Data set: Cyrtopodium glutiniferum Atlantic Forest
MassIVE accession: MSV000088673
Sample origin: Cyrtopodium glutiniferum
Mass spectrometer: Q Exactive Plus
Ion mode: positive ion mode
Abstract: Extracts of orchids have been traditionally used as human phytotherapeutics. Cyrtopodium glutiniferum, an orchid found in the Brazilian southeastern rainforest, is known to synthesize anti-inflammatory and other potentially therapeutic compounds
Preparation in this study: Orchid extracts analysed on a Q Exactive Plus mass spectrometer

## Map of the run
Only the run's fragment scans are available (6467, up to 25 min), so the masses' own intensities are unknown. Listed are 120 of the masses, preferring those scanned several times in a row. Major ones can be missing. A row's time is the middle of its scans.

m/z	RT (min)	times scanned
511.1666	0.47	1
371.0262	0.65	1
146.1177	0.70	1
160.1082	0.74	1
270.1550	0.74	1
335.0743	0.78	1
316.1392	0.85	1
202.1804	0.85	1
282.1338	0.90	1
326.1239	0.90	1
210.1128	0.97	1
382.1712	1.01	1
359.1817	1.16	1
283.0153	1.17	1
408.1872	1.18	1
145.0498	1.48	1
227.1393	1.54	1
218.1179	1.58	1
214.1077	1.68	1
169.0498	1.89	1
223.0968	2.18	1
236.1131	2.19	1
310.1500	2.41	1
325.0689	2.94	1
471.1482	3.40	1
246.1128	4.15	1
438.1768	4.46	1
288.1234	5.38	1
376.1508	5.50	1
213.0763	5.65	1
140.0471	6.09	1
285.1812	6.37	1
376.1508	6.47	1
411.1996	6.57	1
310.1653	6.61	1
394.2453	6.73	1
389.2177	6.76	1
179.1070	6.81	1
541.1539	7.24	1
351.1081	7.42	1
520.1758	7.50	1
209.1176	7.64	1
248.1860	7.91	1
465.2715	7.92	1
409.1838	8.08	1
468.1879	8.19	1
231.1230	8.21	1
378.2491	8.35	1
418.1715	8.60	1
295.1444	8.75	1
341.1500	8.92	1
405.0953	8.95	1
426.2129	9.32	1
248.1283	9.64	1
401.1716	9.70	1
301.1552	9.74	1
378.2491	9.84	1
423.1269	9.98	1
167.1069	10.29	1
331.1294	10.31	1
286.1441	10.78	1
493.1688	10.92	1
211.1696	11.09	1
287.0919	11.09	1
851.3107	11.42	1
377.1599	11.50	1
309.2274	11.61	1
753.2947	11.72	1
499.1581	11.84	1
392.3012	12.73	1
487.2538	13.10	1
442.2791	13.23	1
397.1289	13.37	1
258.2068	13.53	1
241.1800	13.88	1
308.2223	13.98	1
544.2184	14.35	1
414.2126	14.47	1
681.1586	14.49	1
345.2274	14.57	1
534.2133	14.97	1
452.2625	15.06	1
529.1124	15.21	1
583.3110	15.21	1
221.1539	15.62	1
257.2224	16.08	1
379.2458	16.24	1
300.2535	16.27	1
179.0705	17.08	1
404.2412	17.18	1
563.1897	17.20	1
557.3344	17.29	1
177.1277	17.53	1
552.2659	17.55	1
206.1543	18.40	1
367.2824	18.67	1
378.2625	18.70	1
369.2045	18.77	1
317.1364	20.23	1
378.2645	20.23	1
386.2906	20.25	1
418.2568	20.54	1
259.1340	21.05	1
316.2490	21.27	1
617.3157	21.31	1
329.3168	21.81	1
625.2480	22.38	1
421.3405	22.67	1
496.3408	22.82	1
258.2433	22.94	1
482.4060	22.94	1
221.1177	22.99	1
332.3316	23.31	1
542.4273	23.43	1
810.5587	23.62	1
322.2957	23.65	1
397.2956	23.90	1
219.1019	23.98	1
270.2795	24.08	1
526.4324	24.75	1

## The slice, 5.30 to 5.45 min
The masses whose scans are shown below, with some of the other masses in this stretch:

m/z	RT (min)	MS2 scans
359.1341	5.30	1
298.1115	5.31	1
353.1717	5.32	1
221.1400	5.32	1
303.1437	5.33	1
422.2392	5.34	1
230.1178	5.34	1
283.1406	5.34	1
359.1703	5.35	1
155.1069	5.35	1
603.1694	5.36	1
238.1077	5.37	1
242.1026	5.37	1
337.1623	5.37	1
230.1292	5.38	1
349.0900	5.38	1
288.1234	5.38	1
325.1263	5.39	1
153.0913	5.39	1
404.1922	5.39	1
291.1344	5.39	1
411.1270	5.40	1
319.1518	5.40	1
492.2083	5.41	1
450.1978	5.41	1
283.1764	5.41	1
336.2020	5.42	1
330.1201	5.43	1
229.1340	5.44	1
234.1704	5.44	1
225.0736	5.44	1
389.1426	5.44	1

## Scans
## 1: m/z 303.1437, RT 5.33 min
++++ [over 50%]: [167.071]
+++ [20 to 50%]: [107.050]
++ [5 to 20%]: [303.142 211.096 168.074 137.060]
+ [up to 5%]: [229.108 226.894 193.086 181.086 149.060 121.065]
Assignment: C14H23O7+; most likely C14H22O7 as [M+H]+. No structure assigned. (p = 0.87)

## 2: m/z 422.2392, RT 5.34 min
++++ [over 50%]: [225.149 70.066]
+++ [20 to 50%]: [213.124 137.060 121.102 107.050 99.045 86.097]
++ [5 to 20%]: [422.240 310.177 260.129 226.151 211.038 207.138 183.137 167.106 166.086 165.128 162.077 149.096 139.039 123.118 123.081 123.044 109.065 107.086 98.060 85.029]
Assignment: Ion formula probably C19H36NO9+. (p = 0.65)

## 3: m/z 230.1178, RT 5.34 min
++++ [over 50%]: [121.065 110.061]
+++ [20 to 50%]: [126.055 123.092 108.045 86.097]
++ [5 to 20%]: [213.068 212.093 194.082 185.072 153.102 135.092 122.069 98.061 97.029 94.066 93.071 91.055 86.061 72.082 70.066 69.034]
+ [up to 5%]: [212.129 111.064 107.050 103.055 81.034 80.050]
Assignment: C14H16NO2+; most likely C14H15NO2 as [M+H]+. No structure assigned. (p = 0.94)

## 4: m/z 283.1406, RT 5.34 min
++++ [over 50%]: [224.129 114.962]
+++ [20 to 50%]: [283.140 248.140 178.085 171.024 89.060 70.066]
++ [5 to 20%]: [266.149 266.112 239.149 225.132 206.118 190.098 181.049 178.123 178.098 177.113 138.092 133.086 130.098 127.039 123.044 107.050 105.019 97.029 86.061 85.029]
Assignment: Ion formula probably C12H19N4O4+. The call may need more than this one scan.

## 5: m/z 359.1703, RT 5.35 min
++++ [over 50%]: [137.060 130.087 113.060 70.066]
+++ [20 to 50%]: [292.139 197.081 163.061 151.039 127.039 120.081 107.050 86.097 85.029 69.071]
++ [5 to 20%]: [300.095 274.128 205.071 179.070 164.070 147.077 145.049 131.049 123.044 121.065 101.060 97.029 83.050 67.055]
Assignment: By mass alone: 130.087 C6H12NO2+, 113.060 C6H9O2+, 107.050 C7H7O+, 86.097 C5H12N+, 70.066 C4H8N+. Commonly read as 86.097 (leucine or isoleucine immonium), 70.066 (proline immonium), though other structures fit.

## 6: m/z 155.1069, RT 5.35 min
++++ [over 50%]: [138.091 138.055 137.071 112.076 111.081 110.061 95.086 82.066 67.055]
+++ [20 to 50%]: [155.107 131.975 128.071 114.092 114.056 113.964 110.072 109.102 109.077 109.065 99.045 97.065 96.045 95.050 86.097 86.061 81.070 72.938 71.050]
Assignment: Mass differences fit CH2O2 to 109.102, C2H6O to 109.065, C4H8 to 99.045, C2H4O2 to 95.086. By mass alone: 112.076 C6H10NO+, 111.081 C7H11O+, 110.061 C6H8NO+, 95.086 C7H11+, 82.066 C5H8N+.

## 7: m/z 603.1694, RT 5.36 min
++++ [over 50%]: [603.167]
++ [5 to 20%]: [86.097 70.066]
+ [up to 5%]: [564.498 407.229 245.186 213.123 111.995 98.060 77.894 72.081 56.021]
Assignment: By mass alone: 98.060 C5H8NO+, 86.097 C5H12N+, 72.081 C4H10N+, 70.066 C4H8N+. Commonly read as 86.097 (leucine or isoleucine immonium), 70.066 (proline immonium), though other structures fit.

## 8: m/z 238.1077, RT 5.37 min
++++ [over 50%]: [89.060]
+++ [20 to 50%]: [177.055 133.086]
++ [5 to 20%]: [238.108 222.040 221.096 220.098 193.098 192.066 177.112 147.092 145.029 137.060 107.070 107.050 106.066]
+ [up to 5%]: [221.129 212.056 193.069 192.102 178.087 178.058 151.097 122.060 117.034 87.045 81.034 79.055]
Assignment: Tentatively 2-aminoethyl (E)-3-(4-hydroxy-3-methoxyphenyl)prop-2-enoate, COc1cc(C=CC(=O)OCCN)ccc1O (C12H15NO4, [M+H]+). (p = 0.60).
Possible structures for C12H15NO4 [M+H]+ (probability):
- 2-aminoethyl (E)-3-(4-hydroxy-3-methoxyphenyl)prop-2-enoate, COc1cc(C=CC(=O)OCCN)ccc1O 60%
- COc1cc(C=CC(=O)NCCO)ccc1O 19%
- something else 21%

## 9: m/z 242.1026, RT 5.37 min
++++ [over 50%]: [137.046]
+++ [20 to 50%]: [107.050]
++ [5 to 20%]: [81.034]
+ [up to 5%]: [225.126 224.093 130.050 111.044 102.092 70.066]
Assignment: C12H12N5O+; most likely C12H11N5O as [M+H]+. No structure assigned. (p = 0.74)

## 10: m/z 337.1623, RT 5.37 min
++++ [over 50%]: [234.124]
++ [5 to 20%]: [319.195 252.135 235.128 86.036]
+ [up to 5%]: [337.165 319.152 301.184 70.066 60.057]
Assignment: Unassigned.

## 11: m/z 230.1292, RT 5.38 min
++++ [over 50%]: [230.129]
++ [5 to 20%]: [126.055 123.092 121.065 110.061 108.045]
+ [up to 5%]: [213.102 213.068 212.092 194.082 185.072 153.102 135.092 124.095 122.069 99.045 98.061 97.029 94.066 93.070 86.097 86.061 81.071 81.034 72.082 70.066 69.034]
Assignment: Ion C13H16N3O+; neutral C13H15N3O, RDBE 8; structure open.

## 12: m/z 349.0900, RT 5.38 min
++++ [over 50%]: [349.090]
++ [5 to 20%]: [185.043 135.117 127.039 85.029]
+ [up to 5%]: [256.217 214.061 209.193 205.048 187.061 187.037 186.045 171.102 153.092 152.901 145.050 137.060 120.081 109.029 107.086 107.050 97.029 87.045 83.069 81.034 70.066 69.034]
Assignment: C15H18NaO8+; most likely C15H18O8 as [M+Na]+. No structure assigned. (p = 0.99).
Possible structures for C15H18O8 [M+Na]+ (probability):
- O=C(O)C=Cc1ccc(OC2OC(CO)C(O)C(O)C2O)cc1 12%
- something else 88%

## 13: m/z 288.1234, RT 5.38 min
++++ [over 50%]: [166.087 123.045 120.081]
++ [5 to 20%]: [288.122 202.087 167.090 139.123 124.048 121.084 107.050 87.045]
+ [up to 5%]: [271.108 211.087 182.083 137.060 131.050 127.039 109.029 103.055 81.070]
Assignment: C16H18NO4+; most likely C16H17NO4 as [M+H]+. No structure assigned. (p = 0.98) Class: Carboxylic acids and derivatives.

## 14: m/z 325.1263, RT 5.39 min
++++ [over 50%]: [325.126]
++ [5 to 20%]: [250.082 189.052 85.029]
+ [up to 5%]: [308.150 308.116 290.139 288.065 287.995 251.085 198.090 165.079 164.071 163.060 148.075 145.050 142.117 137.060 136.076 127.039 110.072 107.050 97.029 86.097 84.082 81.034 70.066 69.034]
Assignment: Elutes with scan 1, and the two masses fit one molecule, C14H22O7, as [M+H]+ there and [M+Na]+ here. Going by this scan only: Ranked ion formulas (unconfirmed): C12H17N6O5+ 0.21. By mass alone: 145.050 C6H9O4+, 136.076 C8H10NO+, 127.039 C6H7O3+, 85.029 C4H5O2+, 70.066 C4H8N+. Commonly read as 136.076 (tyrosine immonium), 70.066 (proline immonium), though other structures fit.

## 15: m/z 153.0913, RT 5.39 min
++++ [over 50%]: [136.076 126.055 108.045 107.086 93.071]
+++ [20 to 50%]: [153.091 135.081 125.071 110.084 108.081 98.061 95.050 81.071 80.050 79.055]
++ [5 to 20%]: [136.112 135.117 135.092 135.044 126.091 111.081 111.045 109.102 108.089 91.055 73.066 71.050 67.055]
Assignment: C9H13O2+; most likely C9H12O2 as [M+H]+. No structure assigned.

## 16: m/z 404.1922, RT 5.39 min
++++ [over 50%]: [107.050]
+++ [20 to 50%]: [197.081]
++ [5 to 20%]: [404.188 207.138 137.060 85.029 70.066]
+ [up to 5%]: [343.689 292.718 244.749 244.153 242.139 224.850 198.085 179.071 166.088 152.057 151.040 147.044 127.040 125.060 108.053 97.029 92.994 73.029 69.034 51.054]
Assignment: Ion formula probably C18H30NO9+. (p = 0.64)

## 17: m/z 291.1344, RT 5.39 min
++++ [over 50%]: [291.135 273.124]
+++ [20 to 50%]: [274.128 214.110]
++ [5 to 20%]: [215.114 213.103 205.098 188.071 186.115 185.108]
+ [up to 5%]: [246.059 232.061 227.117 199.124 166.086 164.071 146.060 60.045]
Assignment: C15H19N2O4+; most likely C15H18N2O4 as [M+H]+. No structure assigned. (p = 0.90)

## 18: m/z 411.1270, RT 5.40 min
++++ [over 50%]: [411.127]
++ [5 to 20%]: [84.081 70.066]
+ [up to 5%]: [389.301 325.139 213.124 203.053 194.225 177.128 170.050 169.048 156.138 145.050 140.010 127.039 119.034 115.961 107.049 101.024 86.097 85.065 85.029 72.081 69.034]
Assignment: By mass alone: 107.049 C7H7O+, 85.029 C4H5O2+, 84.081 C5H10N+, 72.081 C4H10N+, 70.066 C4H8N+. Commonly read as 84.081 (lysine or pipecolate immonium), 70.066 (proline immonium), though other structures fit.

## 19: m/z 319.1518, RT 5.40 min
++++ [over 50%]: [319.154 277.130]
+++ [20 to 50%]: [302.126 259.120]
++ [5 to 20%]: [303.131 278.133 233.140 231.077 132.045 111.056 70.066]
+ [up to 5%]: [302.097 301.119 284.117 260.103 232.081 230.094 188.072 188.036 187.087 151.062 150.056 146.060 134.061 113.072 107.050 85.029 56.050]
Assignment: Ranked ion formulas (unconfirmed): C14H19N6O3+ 0.81; C14H27N2O2S2+ 0.18. Top candidate: [M+H]+ of C14H18N6O3. Mass differences fit NH3 to 302.126. By mass alone: 132.045 C8H6NO+, 111.056 C5H7N2O+, 107.050 C7H7O+.

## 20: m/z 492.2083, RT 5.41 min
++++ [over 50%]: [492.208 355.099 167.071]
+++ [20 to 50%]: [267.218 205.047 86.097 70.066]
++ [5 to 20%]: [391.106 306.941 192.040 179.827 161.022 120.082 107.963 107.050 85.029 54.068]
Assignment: Ion formula probably C21H34NO12+.

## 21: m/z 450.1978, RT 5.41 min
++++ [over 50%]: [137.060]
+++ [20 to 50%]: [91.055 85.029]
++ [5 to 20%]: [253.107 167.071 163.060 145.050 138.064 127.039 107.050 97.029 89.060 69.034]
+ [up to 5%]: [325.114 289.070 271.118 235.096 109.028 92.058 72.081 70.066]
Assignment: [M+NH4]+ of C19H28O11; a weak lead is Benzyl gentiobioside, OCC1OC(OCC2OC(OCc3ccccc3)C(O)C(O)C2O)C(O)C(O)C1O or something close to it. (p = 0.57) Class: Organooxygen compounds.

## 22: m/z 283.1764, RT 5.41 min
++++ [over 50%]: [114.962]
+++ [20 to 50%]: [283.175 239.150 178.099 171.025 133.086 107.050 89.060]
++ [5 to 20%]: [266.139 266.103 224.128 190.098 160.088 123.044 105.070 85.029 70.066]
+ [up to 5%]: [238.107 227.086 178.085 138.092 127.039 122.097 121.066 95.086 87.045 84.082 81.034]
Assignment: By mass alone: 105.070 C8H9+, 89.060 C4H9O2+, 70.066 C4H8N+. Commonly read as 89.060 (polyethylene glycol unit), 70.066 (proline immonium), though other structures fit.

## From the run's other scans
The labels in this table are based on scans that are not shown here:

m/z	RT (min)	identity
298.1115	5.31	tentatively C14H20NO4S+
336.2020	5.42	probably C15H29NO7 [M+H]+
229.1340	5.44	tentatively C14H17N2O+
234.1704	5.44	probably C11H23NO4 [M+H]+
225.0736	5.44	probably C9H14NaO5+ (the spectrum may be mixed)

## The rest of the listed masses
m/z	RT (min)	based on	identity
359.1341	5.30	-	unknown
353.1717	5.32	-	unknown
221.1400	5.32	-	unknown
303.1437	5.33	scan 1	probably C14H22O7 [M+H]+
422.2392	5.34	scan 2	tentatively C19H36NO9+
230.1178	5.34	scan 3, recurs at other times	probably C14H15NO2 [M+H]+ (perhaps background, or a peak's tail)
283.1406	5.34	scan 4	tentatively C12H19N4O4+
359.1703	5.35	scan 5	unknown
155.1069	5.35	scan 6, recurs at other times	unknown (perhaps background, or a peak's tail)
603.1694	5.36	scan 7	unknown
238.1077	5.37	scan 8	tentatively 2-aminoethyl (E)-3-(4-hydroxy-3-methoxyphenyl)prop-2-enoate, C12H15NO4 [M+H]+
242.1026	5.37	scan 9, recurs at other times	probably C12H11N5O [M+H]+ (perhaps background, or a peak's tail)
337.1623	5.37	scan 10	unknown
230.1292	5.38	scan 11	C13H16N3O+
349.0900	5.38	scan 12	probably C15H18O8 [M+Na]+
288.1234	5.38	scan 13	probably C16H17NO4 [M+H]+
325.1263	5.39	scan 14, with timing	probably [M+Na]+ of the molecule that gives 303.1437 (C14H22O7)
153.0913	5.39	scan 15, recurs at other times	probably C9H12O2 [M+H]+ (perhaps background, or a peak's tail)
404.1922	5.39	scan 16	tentatively C18H30NO9+
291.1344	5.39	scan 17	probably C15H18N2O4 [M+H]+
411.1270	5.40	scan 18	unknown
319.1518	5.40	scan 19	unknown
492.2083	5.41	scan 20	tentatively C21H34NO12+
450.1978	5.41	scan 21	tentatively Benzyl gentiobioside or an isomer, C19H28O11 [M+NH4]+
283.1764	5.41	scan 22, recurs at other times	unknown (perhaps background, or a peak's tail)
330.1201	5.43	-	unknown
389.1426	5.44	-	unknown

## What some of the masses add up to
- At 5.33 min, 2 masses probably come from one molecule, C14H22O7: 303.1437 [M+H]+ and 325.1263 [M+Na]+.